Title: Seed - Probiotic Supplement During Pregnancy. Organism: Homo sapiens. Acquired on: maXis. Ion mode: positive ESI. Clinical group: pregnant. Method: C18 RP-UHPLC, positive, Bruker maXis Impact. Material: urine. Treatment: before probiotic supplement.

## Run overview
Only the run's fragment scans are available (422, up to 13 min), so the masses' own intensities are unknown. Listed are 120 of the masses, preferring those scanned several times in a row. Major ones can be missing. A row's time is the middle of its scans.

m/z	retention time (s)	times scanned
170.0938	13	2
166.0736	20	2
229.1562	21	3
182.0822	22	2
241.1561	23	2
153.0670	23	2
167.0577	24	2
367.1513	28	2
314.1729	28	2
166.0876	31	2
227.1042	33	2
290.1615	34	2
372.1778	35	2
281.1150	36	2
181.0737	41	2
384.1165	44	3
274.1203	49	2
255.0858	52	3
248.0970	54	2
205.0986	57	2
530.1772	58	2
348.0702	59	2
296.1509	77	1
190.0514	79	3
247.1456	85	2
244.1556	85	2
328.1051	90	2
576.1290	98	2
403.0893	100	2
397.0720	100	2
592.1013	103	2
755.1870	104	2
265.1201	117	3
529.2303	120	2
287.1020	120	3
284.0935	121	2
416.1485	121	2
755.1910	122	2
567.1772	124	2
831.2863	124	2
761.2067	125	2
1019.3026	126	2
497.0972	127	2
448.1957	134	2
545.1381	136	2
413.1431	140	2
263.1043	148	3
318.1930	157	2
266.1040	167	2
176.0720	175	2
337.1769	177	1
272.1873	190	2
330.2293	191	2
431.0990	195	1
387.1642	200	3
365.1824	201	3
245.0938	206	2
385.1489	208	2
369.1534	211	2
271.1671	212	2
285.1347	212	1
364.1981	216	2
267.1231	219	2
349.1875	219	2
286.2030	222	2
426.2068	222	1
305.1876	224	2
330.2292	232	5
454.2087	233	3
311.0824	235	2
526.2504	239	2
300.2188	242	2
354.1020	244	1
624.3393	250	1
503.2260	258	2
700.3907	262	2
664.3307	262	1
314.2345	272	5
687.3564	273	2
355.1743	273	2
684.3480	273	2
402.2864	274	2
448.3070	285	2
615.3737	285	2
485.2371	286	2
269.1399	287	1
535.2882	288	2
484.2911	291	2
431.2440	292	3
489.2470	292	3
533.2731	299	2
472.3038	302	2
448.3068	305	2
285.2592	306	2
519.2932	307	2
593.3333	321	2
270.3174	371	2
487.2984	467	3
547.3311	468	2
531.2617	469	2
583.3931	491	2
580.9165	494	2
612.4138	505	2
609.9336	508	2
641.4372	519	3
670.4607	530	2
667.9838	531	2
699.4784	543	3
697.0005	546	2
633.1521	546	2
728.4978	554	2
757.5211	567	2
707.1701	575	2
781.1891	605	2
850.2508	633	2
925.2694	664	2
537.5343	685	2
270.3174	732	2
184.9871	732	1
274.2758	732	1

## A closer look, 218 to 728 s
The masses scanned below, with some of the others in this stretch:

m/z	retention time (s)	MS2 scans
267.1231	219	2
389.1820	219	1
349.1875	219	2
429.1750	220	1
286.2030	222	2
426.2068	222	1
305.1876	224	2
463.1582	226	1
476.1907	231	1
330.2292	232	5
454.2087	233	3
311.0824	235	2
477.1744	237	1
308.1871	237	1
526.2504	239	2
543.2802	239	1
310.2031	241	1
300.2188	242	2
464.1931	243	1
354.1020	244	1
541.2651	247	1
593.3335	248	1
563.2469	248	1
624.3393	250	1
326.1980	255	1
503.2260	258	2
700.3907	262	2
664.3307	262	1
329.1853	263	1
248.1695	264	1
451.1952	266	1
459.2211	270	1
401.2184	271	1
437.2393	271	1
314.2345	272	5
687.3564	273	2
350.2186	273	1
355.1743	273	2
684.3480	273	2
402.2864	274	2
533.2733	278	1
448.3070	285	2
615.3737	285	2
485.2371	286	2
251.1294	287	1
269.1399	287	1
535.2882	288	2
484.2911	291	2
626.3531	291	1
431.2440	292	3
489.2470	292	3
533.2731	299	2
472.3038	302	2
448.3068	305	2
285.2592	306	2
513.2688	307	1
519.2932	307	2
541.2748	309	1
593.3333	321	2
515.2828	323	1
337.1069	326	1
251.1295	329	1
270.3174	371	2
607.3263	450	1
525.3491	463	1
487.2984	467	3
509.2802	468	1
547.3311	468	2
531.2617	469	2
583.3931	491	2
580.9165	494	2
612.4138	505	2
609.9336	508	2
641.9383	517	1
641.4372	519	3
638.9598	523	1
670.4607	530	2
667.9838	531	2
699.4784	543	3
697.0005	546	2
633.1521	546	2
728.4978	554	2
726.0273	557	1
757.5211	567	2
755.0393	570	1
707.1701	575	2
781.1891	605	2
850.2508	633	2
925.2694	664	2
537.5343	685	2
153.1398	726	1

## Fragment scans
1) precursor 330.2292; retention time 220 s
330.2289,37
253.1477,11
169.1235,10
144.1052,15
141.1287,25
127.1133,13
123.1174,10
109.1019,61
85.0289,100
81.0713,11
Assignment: The ion is C17H32NO5+.
Peaks: 81.0713: C6H9+; 85.0289: C4H5O2+; 109.1019: C8H13+; 123.1174: C9H15+; 127.1133: C8H15O+; 141.1287: C9H17O+; 169.1235: C10H17O2+; 330.2289: precursor

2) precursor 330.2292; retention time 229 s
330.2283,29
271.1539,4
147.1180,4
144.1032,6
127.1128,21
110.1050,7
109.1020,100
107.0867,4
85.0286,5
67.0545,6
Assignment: The ion is C17H32NO5+.
Peaks: 67.0545: C5H7+; 85.0286: C4H5O2+; 109.1020: C8H13+; 127.1128: C8H15O+; 144.1032: C7H14NO2+; 147.1180: C11H15+; 330.2283: precursor

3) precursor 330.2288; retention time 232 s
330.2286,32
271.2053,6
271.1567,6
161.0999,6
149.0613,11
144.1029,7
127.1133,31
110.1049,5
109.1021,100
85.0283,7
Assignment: The ion is C17H32NO5+.
Peaks: 85.0283: C4H5O2+; 109.1021: C8H13+; 127.1133: C8H15O+; 144.1029: C7H14NO2+; 149.0613: C9H9O2+; 271.1567: C14H23O5+ (loss of C3H9N); 330.2286: precursor

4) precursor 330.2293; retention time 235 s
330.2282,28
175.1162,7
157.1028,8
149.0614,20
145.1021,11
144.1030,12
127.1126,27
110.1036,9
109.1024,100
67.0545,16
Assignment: The ion is C17H32NO5+.
Peaks: 67.0545: C5H7+; 109.1024: C8H13+; 127.1126: C8H15O+; 144.1030: C7H14NO2+; 145.1021: C11H13+; 149.0614: C9H9O2+; 157.1028: C12H13+; 330.2282: precursor

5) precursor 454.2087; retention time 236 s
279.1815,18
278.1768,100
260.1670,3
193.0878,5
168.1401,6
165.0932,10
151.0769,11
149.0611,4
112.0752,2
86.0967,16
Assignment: Likely formula C22H31NO9 ([M+H]+, ion C22H32NO9+). Likely class: Organooxygen compounds.
Peaks: 86.0967: C5H12N+; 149.0611: C9H9O2+; 151.0769: C9H11O2+; 168.1401: C10H18NO+; 193.0878: C11H13O3+; 278.1768: C16H24NO3+
Chance of each structure for C22H31NO9 [M+H]+: 0.12 O=C(O)C1OC(Oc2cc(CCCCC(=O)N3CCCCC3)ccc2O)C(O)C(O)C1O (in silico); 0.10 O=C(O)C1OC(Oc2ccc(CCCCC(=O)N3CCCCC3)cc2O)C(O)C(O)C1O (in silico); 0.78 not listed

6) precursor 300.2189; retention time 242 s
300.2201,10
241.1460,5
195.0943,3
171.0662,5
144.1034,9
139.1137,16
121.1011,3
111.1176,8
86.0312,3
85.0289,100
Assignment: Level 3: CAR 9:1 | C16H29NO4 | [M+H]+. Double-bond position and branching are not determined.
Peaks: 85.0289: C4H5O2+; 111.1176: C8H15+; 144.1034: C7H14NO2+; 171.0662: C8H11O4+; 241.1460: C13H21O4+ (loss of C3H9N); 300.2201: precursor

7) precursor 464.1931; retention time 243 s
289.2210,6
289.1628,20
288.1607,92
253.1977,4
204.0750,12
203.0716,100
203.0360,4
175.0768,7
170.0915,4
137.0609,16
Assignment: Likely formula C23H29NO9 ([M+H]+, ion C23H30NO9+). Likely class: Organooxygen compounds.
Peaks: 137.0609: C8H9O2+; 175.0768: C11H11O2+; 203.0360: C11H7O4+; 203.0716: C12H11O3+; 288.1607: C17H22NO3+
Chance of each structure for C23H29NO9 [M+H]+: 0.21 COc1cc(C=CC=CC(=O)N2CCCCC2)ccc1OC1OC(C(=O)O)C(O)C(O)C1O (in silico); 0.03 COc1ccc(C=CC=CC(=O)N2CCCCC2)cc1OC1OC(C(=O)O)C(O)C(O)C1O (in silico); 0.76 not listed

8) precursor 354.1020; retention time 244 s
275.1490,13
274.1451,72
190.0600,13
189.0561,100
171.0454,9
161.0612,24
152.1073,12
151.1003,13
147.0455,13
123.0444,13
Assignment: Likely formula C16H19NO6S ([M+H]+, ion C16H20NO6S+).
Peaks: 123.0444: C7H7O2+; 147.0455: C9H7O2+; 151.1003: C9H13NO+•; 152.1073: C9H14NO+; 161.0612: C10H9O2+; 171.0454: C11H7O2+; 189.0561: C11H9O3+; 274.1451: C16H20NO3+ (loss of SO3)
Chance of each structure for C16H19NO6S [M+H]+: 0.08 O=C(C=CC=Cc1ccc(O)c(OS(=O)(=O)O)c1)N1CCCCC1 (in silico); 0.07 O=C(C=CC=Cc1ccc(OS(=O)(=O)O)c(O)c1)N1CCCCC1 (in silico); 0.85 not listed

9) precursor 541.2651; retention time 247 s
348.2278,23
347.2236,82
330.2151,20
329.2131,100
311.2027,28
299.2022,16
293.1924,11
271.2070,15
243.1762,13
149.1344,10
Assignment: [M+H]+ of C27H40O11; a weak lead is CC12CCC(OC3OC(C(=O)O)C(O)C(O)C3O)CC1CCC1C2C(=O)CC2(C)C1CCC2(O)C(=O)CO or something close to it. Likely class: Steroids and steroid derivatives.
Peaks: 149.1344: C11H17+; 243.1762: C17H23O+; 271.2070: C19H27O+; 293.1924: C21H25O+; 299.2022: C20H27O2+; 311.2027: C21H27O2+; 329.2131: C21H29O3+; 347.2236: C21H31O4+
Chance of each structure for C27H40O11 [M+H]+: 0.33 CC12CCC(OC3OC(C(=O)O)C(O)C(O)C3O)CC1CCC1C2C(=O)CC2(C)C1CCC2(O)C(=O)CO; 0.23 CC12CCC(O)CC1CCC1C2C(=O)CC2(C)C1CCC2(O)C(=O)COC1OC(C(=O)O)C(O)C(O)C1O; 0.44 not listed

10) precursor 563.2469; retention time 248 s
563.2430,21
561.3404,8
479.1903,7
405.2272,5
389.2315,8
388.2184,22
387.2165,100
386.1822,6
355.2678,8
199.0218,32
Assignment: Elutes with scan 9, and the two masses fit one molecule, C27H40O11, as [M+H]+ there and [M+Na]+ here. So this ion is probably C27H40NaO11+.
Peaks: 199.0218: C6H8NaO6+; 387.2165: C21H32NaO5+; 389.2315: C21H34NaO5+; 405.2272: C21H34NaO6+; 479.1903: C22H32NaO10+ (loss of C5H8O)
Chance of each structure for C27H40O11 [M+Na]+: 0.16 Tetrahydroaldosterone-3-glucuronide, CC12CCC(OC3OC(C(=O)O)C(O)C(O)C3O)CC1CCC1C2C2CC3(C(O)O2)C(C(=O)CO)CCC13; 0.12 CC12CCC(O)CC1CCC1C2C(=O)CC2(C)C1CCC2(O)C(=O)COC1OC(C(=O)O)C(O)C(O)C1O; 0.72 not listed

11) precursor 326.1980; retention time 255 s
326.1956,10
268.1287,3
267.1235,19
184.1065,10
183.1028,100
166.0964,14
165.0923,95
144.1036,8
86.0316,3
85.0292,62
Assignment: Level 3: CAR 10:3;O | C17H27NO5 | [M+H]+. Only the carbons, unsaturation and extra oxygens of the chain are known.
Peaks: 85.0292: C4H5O2+; 144.1036: C7H14NO2+; 165.0923: C10H13O2+; 183.1028: C10H15O3+; 267.1235: C14H19O5+ (loss of C3H9N); 326.1956: precursor

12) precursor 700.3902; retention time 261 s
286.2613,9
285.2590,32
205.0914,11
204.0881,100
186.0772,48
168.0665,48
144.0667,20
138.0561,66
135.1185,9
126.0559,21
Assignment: The ion is C35H58NO13+. Likely class: Steroids and steroid derivatives.
Peaks: 126.0559: C6H8NO2+; 135.1185: C10H15+; 138.0561: C7H8NO2+; 144.0667: C6H10NO3+; 168.0665: C8H10NO3+; 186.0772: C8H12NO4+; 204.0881: C8H14NO5+; 285.2590: C21H33+

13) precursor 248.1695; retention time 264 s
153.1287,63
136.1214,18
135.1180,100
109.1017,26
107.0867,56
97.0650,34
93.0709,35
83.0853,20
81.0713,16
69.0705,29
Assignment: The ion is C12H26NO2S+. This ion alone may not settle the call.
Peaks: 69.0705: C5H9+; 81.0713: C6H9+; 83.0853: C6H11+; 93.0709: C7H9+; 97.0650: C6H9O+; 107.0867: C8H11+; 109.1017: C8H13+; 135.1180: C10H15+; 153.1287: C10H17O+

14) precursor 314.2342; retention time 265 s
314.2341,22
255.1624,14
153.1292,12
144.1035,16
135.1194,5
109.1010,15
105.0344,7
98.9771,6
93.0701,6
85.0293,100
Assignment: Fragments are those of a acylcarnitine. Mass fits CAR 10:1, C17H31NO4, as [M+H]+.
Peaks: 85.0293: C4H5O2+; 93.0701: C7H9+; 105.0344: C7H5O+; 109.1010: C8H13+; 144.1035: C7H14NO2+; 153.1292: C10H17O+; 314.2341: precursor

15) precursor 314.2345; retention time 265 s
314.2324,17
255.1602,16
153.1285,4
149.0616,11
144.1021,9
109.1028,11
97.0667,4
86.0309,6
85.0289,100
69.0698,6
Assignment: CAR 10:1, C17H31NO4, [M+H]+; acylcarnitine by its class-specific fragments.
Peaks: 69.0698: C5H9+; 85.0289: C4H5O2+; 109.1028: C8H13+; 144.1021: C7H14NO2+; 149.0616: C9H9O2+; 153.1285: C10H17O+; 255.1602: C14H23O4+ (loss of C3H9N); 314.2324: precursor

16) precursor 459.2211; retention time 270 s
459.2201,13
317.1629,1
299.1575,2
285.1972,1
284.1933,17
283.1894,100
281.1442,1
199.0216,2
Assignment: Likely formula C20H36O10 ([M+Na]+, ion C20H36NaO10+).
Peaks: 283.1894: C14H28NaO4+; 459.2201: precursor

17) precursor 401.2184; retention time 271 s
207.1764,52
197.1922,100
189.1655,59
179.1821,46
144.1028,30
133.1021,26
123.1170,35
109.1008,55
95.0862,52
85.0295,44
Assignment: The ion is C20H33O8+.
Peaks: 85.0295: C4H5O2+; 95.0862: C7H11+; 123.1170: C9H15+; 133.1021: C10H13+; 189.1655: C14H21+; 197.1922: C13H25O+; 207.1764: C14H23O+

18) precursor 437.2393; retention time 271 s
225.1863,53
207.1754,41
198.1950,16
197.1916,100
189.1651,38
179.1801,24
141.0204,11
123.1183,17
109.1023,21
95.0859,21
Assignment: Appears at about the same time as scan 16, and the two masses fit one molecule, C20H36O10, as [M+Na]+ there and [M+H]+ here. The ion is then C20H37O10+.
Peaks: 95.0859: C7H11+; 109.1023: C8H13+; 123.1183: C9H15+; 179.1801: C13H23+; 189.1651: C14H21+; 197.1916: C13H25O+; 207.1754: C14H23O+; 225.1863: C14H25O2+

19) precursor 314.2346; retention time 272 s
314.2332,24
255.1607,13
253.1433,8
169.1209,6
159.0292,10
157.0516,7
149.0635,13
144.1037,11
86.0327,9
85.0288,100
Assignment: Level 3: CAR 10:1 | C17H31NO4 | [M+H]+. Double-bond position and branching are not determined.
Peaks: 85.0288: C4H5O2+; 144.1037: C7H14NO2+; 255.1607: C14H23O4+ (loss of C3H9N); 314.2332: precursor

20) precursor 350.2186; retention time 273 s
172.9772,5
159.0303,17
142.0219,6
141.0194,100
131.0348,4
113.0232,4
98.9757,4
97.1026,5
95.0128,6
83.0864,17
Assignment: Likely formula C16H28O7 ([M+NH4]+, ion C16H32NO7+). Likely class: Organooxygen compounds.
Peaks: 83.0864: C6H11+; 95.0128: C5H3O2+; 97.1026: C7H13+; 113.0232: C5H5O3+; 131.0348: C5H7O4+; 141.0194: C6H5O4+; 159.0303: C6H7O5+
Chance of each structure for C16H28O7 [M+NH4]+: 0.27 CC1CCC(C(C)C)C(OC2OC(C(=O)O)C(O)C(O)C2O)C1; 0.73 not listed

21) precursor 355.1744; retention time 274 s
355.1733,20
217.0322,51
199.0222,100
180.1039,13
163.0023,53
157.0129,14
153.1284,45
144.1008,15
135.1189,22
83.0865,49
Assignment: Elutes with scan 20, and together they fit one molecule, C16H28O7, as [M+NH4]+ there and [M+Na]+ here. [M+Na]+ of C16H28O7; a weak lead is CC1CCC(C(C)C)C(OC2OC(C(=O)O)C(O)C(O)C2O)C1 or something close to it.
Peaks: 83.0865: C6H11+; 153.1284: C10H17O+; 199.0222: C6H8NaO6+; 217.0322: C6H10NaO7+; 355.1733: precursor

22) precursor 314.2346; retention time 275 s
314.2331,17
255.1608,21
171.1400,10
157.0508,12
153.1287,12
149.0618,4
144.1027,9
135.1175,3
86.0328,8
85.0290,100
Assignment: Level 3: CAR 10:1 | C17H31NO4 | [M+H]+.
Peaks: 85.0290: C4H5O2+; 144.1027: C7H14NO2+; 153.1287: C10H17O+; 157.0508: C7H9O4+; 171.1400: C10H19O2+; 255.1608: C14H23O4+ (loss of C3H9N); 314.2331: precursor

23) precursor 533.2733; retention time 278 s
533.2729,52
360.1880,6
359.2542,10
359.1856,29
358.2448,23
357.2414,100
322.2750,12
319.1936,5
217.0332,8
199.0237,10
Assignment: Likely formula C27H42O9 ([M+Na]+, ion C27H42NaO9+).
Peaks: 199.0237: C6H8NaO6+; 217.0332: C6H10NaO7+; 319.1936: C19H27O4+; 357.2414: C21H34NaO3+; 533.2729: precursor
Chance of each structure for C27H42O9 [M+Na]+: 0.18 17alpha-hydroxypregnanolone glucuronide, CC(=O)C1(O)CCC2C3CCC4CC(OC5OC(C(=O)O)C(O)C(O)C5O)CCC4(C)C3CCC21C; 0.06 CC12CCC(O)CC1CCC1C2CCC2(C)C(C(=O)COC3OC(C(=O)O)C(O)C(O)C3O)CCC12; 0.04 CC12CCC(OC3OC(C(=O)O)C(O)C(O)C3O)CC1CCC1C2CCC2(C)C(C(=O)CO)CCC12; 0.72 not listed

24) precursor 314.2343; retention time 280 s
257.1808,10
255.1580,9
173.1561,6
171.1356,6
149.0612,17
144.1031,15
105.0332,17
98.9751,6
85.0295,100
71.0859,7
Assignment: The ion is C17H32NO4+. Likely class: Fatty Acyls.
Peaks: 71.0859: C5H11+; 85.0295: C4H5O2+; 105.0332: C7H5O+; 144.1031: C7H14NO2+; 149.0612: C9H9O2+

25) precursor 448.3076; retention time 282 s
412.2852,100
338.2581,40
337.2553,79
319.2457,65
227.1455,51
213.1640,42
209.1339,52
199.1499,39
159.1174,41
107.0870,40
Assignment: The ion is C26H42NO5+. Likely class: Steroids and steroid derivatives.
Peaks: 107.0870: C8H11+; 159.1174: C12H15+; 199.1499: C15H19+; 209.1339: C16H17+; 213.1640: C16H21+; 227.1455: C16H19O+; 319.2457: C24H31+; 337.2553: C24H33O+; 412.2852: C26H38NO3+ (loss of 2 H2O)

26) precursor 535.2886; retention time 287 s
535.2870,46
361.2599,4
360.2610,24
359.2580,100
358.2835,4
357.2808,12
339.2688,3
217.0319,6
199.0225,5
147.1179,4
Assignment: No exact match. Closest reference: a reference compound, CC(CCC(=O)O)C1CCC2C3CCC4CC(OC5OC(C(=O)O)C(O)C(O)C5O)CCC4(C)C3CC(O)C12C ([M+Na]+ 591.3140), shifted by -56.0262 (-C3H4O). So [M+Na]+ of C27H44O9. The scaffold is a hypothesis.
Peaks: 147.1179: C11H15+; 199.0225: C6H8NaO6+; 359.2580: C21H36NaO3+; 535.2870: precursor

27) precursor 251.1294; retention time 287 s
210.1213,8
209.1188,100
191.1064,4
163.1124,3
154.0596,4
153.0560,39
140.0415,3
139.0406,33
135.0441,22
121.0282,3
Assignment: Likely formula C14H18O4 ([M+H]+, ion C14H19O4+).
Peaks: 135.0441: C8H7O2+; 139.0406: C7H7O3+; 153.0560: C8H9O3+ (loss of C6H10O); 209.1188: C12H17O3+ (loss of C2H2O)

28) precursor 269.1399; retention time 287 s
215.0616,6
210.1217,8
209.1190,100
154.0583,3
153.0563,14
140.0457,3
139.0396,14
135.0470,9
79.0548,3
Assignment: Likely formula C14H20O5 ([M+H]+, ion C14H21O5+).
Peaks: 139.0396: C7H7O3+; 153.0563: C8H9O3+; 209.1190: C12H17O3+ (loss of C2H4O2)
Chance of each structure for C14H20O5 [M+H]+: 0.58 CCCCCc1oc(CCC(=O)O)c(C(=O)O)c1C; 0.42 not listed

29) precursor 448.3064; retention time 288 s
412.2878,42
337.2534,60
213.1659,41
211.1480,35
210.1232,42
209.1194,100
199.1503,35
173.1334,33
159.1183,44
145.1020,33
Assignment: The ion is C26H42NO5+.
Peaks: 145.1020: C11H13+; 159.1183: C12H15+; 173.1334: C13H17+; 199.1503: C15H19+; 209.1194: C12H17O3+; 213.1659: C16H21+; 337.2534: C24H33O+; 412.2878: C26H38NO3+ (loss of 2 H2O)

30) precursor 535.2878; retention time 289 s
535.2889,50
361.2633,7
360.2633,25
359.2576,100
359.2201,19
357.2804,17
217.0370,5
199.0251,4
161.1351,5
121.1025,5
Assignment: Likely formula C27H44O9 ([M+Na]+, ion C27H44NaO9+). Likely class: Steroids and steroid derivatives.
Peaks: 121.1025: C9H13+; 199.0251: C8H7O6+; 217.0370: C8H9O7+; 359.2201: C20H32NaO4+; 359.2576: C21H36NaO3+; 535.2889: precursor
Chance of each structure for C27H44O9 [M+Na]+: 0.09 Pregnanetriol 3a-O-b-glucuronide, CC(O)C1(O)CCC2C3CCC4CC(OC5OC(C(=O)O)C(O)C(O)C5O)CCC4(C)C3CCC21C; 0.04 CC(O)C1CCC2C3CC(O)C4CC(OC5OC(C(=O)O)C(O)C(O)C5O)CCC4(C)C3CCC12C; 0.87 not listed

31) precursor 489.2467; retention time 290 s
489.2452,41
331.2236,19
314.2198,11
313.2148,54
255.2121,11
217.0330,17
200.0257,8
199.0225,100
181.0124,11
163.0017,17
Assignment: The ion is C25H38NaO8+. Likely class: Steroids and steroid derivatives.
Peaks: 163.0017: C6H4NaO4+; 181.0124: C6H6NaO5+; 199.0225: C6H8NaO6+; 217.0330: C6H10NaO7+; 255.2121: C19H27+; 313.2148: C19H30NaO2+; 489.2452: precursor

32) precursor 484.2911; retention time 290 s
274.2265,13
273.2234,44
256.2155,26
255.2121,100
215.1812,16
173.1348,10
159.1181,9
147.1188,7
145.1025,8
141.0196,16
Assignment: Likely Androsterone glucuronide, CC12CCC3C(CCC4CC(OC5OC(C(=O)O)C(O)C(O)C5O)CCC43C)C1CCC2=O or a close isomer (C25H38O8, [M+NH4]+).
Peaks: 141.0196: C6H5O4+; 145.1025: C11H13+; 159.1181: C12H15+; 215.1812: C16H23+; 255.2121: C19H27+; 273.2234: C19H29O+

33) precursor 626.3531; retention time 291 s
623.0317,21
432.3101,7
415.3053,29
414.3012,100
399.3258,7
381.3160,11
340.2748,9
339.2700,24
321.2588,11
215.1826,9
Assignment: Likely formula C32H51NO11 ([M+H]+, ion C32H52NO11+). Likely class: Steroids and steroid derivatives.
Peaks: 321.2588: C24H33+; 339.2700: C24H35O+; 381.3160: C27H41O+; 414.3012: C26H40NO3+
Chance of each structure for C32H51NO11 [M+H]+: 0.23 Glycochenodeoxycholic acid 3-glucuronide, CC(CCC(=O)NCC(=O)O)C1CCC2C3C(O)CC4CC(OC5OC(C(=O)O)C(O)C(O)C5O)CCC4(C)C3CCC12C; 0.13 CC(CCC(=O)NCC(=O)O)C1CCC2C3CCC4CC(OC5OC(C(=O)O)C(O)C(O)C5O)CCC4(C)C3CC(O)C12C (in silico); 0.64 not listed

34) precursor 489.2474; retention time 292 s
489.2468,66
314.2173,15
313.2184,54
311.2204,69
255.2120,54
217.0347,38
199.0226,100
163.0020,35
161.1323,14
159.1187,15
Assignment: Comes out with scan 32, and the two masses fit one molecule, C25H38O8, as [M+NH4]+ there and [M+Na]+ here. So this ion is probably C25H38NaO8+.
Peaks: 159.1187: C12H15+; 163.0020: C6H4NaO4+; 199.0226: C6H8NaO6+; 217.0347: C8H9O7+; 255.2120: C19H27+; 311.2204: C16H32NaO4+; 313.2184: C21H29O2+; 489.2468: precursor

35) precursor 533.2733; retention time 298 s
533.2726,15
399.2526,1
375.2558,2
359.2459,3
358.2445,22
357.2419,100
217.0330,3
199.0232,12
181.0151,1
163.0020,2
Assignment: Level 3: related to the [M+Na]+ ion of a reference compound, CC(CCC(=O)O)C1CCC2C3CCC4CC(OC5OC(C(=O)O)C(O)C(O)C5O)CCC4(C)C3CC(O)C12C, with -C3H6O (-58.0419 Da). That gives C27H42O9 ([M+Na]+). Treat the relationship as a lead only.
Peaks: 163.0020: C6H4NaO4+; 199.0232: C6H8NaO6+; 217.0330: C6H10NaO7+; 357.2419: C21H34NaO3+; 399.2526: C23H36NaO4+; 533.2726: precursor

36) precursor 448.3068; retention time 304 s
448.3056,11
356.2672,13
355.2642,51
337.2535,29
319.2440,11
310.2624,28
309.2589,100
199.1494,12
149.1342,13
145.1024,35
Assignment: The ion is C26H42NO5+. Likely class: Steroids and steroid derivatives.
Peaks: 145.1024: C11H13+; 149.1342: C11H17+; 199.1494: C15H19+; 309.2589: C23H33+; 319.2440: C24H31+; 337.2535: C24H33O+; 355.2642: C24H35O2+ (loss of C2H7NO3); 448.3056: precursor

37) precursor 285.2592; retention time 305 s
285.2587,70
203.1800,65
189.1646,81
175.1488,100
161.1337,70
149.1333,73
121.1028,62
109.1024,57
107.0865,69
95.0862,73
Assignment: The ion is C21H33+. Likely class: Steroids and steroid derivatives.
Peaks: 95.0862: C7H11+; 107.0865: C8H11+; 109.1024: C8H13+; 121.1028: C9H13+; 149.1333: C11H17+; 161.1337: C12H17+; 175.1488: C13H19+; 189.1646: C14H21+ (loss of C7H12); 203.1800: C15H23+ (loss of C6H10); 285.2587: precursor
Chance of each structure: 0.45 pregnanediol, CC(O)C1CCC2C3CCC4CC(O)CCC4(C)C3CCC12C as [M+H-2H2O]+; 0.04 5alpha-pregnene-3beta-ol, C=CC1CCC2C3CCC4CC(O)CCC4(C)C3CCC12C as [M+H-H2O]+; 0.51 not listed

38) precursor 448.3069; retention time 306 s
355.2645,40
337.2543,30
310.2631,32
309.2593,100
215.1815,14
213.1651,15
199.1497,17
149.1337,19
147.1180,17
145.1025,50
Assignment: The ion is C26H42NO5+. Likely class: Steroids and steroid derivatives.
Peaks: 145.1025: C11H13+; 147.1180: C11H15+; 149.1337: C11H17+; 199.1497: C15H19+; 213.1651: C16H21+; 215.1815: C16H23+; 309.2593: C23H33+; 337.2543: C24H33O+; 355.2645: C24H35O2+ (loss of C2H7NO3)

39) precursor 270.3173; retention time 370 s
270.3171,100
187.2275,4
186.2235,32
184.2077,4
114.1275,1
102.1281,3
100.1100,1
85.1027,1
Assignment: The ion is C18H40N+. Likely class: Organonitrogen compounds.
Peaks: 102.1281: C6H16N+; 184.2077: C12H26N+ (loss of C6H14); 186.2235: C12H28N+ (loss of C6H12); 270.3171: precursor

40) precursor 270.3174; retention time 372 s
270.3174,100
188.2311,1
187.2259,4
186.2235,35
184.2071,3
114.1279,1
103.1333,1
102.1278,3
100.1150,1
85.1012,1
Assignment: The ion is C18H40N+. Likely class: Organonitrogen compounds.
Peaks: 102.1278: C6H16N+; 184.2071: C12H26N+ (loss of C6H14); 186.2235: C12H28N+ (loss of C6H12); 270.3174: precursor

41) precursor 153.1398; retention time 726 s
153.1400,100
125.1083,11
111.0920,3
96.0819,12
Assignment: The ion is C9H17N2+. Likely class: Azepanes.
Peaks: 96.0819: C6H10N+ (loss of C3H7N); 111.0920: C6H11N2+ (loss of C3H6); 125.1083: C7H13N2+ (loss of C2H4); 153.1400: precursor

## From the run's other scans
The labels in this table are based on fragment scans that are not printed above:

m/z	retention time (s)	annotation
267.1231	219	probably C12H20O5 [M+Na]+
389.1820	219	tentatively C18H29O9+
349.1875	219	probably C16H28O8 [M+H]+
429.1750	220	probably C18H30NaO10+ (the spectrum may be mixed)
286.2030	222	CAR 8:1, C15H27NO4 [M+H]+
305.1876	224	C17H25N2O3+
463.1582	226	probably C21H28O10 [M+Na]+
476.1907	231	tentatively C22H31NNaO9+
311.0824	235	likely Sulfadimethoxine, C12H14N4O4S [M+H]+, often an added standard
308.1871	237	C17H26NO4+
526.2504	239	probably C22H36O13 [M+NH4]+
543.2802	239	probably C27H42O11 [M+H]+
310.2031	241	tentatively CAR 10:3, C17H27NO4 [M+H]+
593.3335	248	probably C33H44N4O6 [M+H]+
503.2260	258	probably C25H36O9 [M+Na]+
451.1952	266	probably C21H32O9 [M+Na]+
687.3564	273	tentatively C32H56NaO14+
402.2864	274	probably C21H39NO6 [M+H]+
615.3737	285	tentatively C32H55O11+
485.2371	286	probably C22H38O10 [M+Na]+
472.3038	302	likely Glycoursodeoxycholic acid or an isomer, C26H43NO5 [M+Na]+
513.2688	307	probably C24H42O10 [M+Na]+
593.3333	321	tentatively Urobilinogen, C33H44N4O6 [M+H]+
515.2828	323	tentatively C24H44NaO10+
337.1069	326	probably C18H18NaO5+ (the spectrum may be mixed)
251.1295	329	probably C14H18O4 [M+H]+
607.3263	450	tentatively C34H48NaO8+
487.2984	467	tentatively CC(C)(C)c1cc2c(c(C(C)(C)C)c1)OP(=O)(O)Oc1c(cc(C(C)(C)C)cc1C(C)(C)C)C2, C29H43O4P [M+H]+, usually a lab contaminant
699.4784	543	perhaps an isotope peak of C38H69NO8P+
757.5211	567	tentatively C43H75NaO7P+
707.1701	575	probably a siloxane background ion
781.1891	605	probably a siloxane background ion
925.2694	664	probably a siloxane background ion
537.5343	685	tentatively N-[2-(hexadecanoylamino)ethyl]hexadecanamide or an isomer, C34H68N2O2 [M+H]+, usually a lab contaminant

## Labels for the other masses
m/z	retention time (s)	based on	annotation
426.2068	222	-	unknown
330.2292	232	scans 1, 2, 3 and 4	C17H32NO5+
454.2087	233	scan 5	probably C22H31NO9 [M+H]+
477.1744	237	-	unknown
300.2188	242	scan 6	CAR 9:1, C16H29NO4 [M+H]+
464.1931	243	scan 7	probably C23H29NO9 [M+H]+
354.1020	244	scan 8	probably C16H19NO6S [M+H]+
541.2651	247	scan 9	tentatively CC12CCC(OC3OC(C(=O)O)C(O)C(O)C3O)CC1CCC1C2C(=O)CC2(C)C1CCC2(O)C(=O)CO or an isomer, C27H40O11 [M+H]+
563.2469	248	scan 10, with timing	probably [M+Na]+ of the molecule that gives 541.2651 (C27H40O11)
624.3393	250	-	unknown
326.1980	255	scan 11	CAR 10:3;O, C17H27NO5 [M+H]+
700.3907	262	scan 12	C35H58NO13+
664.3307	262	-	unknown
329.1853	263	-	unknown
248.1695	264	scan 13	probably C12H26NO2S+
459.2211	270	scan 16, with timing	probably [M+Na]+ of the molecule that gives 437.2393 (C20H36O10)
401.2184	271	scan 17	C20H33O8+
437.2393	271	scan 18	probably C20H36O10 [M+H]+
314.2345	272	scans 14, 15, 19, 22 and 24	CAR 10:1, C17H31NO4 [M+H]+
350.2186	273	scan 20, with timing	probably [M+NH4]+ of the molecule that gives 355.1743 (tentatively CC1CCC(C(C)C)C(OC2OC(C(=O)O)C(O)C(O)C2O)C1 or an isomer)
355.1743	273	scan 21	tentatively CC1CCC(C(C)C)C(OC2OC(C(=O)O)C(O)C(O)C2O)C1 or an isomer, C16H28O7 [M+Na]+
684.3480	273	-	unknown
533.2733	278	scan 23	probably C27H42O9 [M+Na]+
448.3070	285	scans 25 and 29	C26H42NO5+
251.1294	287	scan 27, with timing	probably [M+H-H2O]+ of the molecule that gives 269.1399 (C14H20O5)
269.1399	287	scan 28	probably C14H20O5 [M+H]+
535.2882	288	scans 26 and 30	probably C27H44O9 [M+Na]+
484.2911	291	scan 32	likely Androsterone glucuronide or an isomer, C25H38O8 [M+NH4]+
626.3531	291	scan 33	probably C32H51NO11 [M+H]+
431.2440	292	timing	probably [M+H-2H2O]+ of the molecule that gives 484.2911 (likely Androsterone glucuronide or an isomer)
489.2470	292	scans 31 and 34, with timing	probably [M+Na]+ of the molecule that gives 484.2911 (likely Androsterone glucuronide or an isomer)
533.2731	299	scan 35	probably C27H42O9 [M+Na]+
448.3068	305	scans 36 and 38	C26H42NO5+
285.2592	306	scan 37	C21H33+
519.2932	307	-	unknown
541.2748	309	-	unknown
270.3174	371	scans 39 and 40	C18H40N+
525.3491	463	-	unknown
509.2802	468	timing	probably [M+Na]+ of the molecule that gives 487.2984 (C29H43O4P), usually a lab contaminant
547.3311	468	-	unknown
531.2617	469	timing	probably [M+2Na-H]+ of the molecule that gives 487.2984 (C29H43O4P), usually a lab contaminant
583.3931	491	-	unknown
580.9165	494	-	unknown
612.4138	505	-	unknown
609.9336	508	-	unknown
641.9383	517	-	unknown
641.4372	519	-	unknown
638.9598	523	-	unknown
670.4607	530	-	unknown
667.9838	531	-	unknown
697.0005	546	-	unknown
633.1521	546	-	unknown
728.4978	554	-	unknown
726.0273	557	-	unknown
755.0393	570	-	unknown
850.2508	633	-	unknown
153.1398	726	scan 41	C9H17N2+

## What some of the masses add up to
- At 247 s, 2 masses probably come from one molecule, tentatively CC12CCC(OC3OC(C(=O)O)C(O)C(O)C3O)CC1CCC1C2C(=O)CC2(C)C1CCC2(O)C(=O)CO or an isomer (C27H40O11): 541.2651 [M+H]+ and 563.2469 [M+Na]+.
- At 271 s, 2 masses probably come from one molecule, C20H36O10: 437.2393 [M+H]+ and 459.2211 [M+Na]+.
- At 273 s, 2 masses probably come from one molecule, tentatively CC1CCC(C(C)C)C(OC2OC(C(=O)O)C(O)C(O)C2O)C1 or an isomer (C16H28O7): 355.1743 [M+Na]+ and 350.2186 [M+NH4]+.
- At 287 s, 2 masses probably come from one molecule, C14H20O5: 269.1399 [M+H]+ and 251.1294 [M+H-H2O]+.
- At 291 s, 3 masses probably come from one molecule, likely Androsterone glucuronide or an isomer (C25H38O8): 484.2911 [M+NH4]+, 489.2470 [M+Na]+ and 431.2440 [M+H-2H2O]+.
- At 467 s, 3 masses probably come from one molecule, tentatively CC(C)(C)c1cc2c(c(C(C)(C)C)c1)OP(=O)(O)Oc1c(cc(C(C)(C)C)cc1C(C)(C)C)C2 (C29H43O4P), usually a lab contaminant: 487.2984 [M+H]+, 509.2802 [M+Na]+ and 531.2617 [M+2Na-H]+.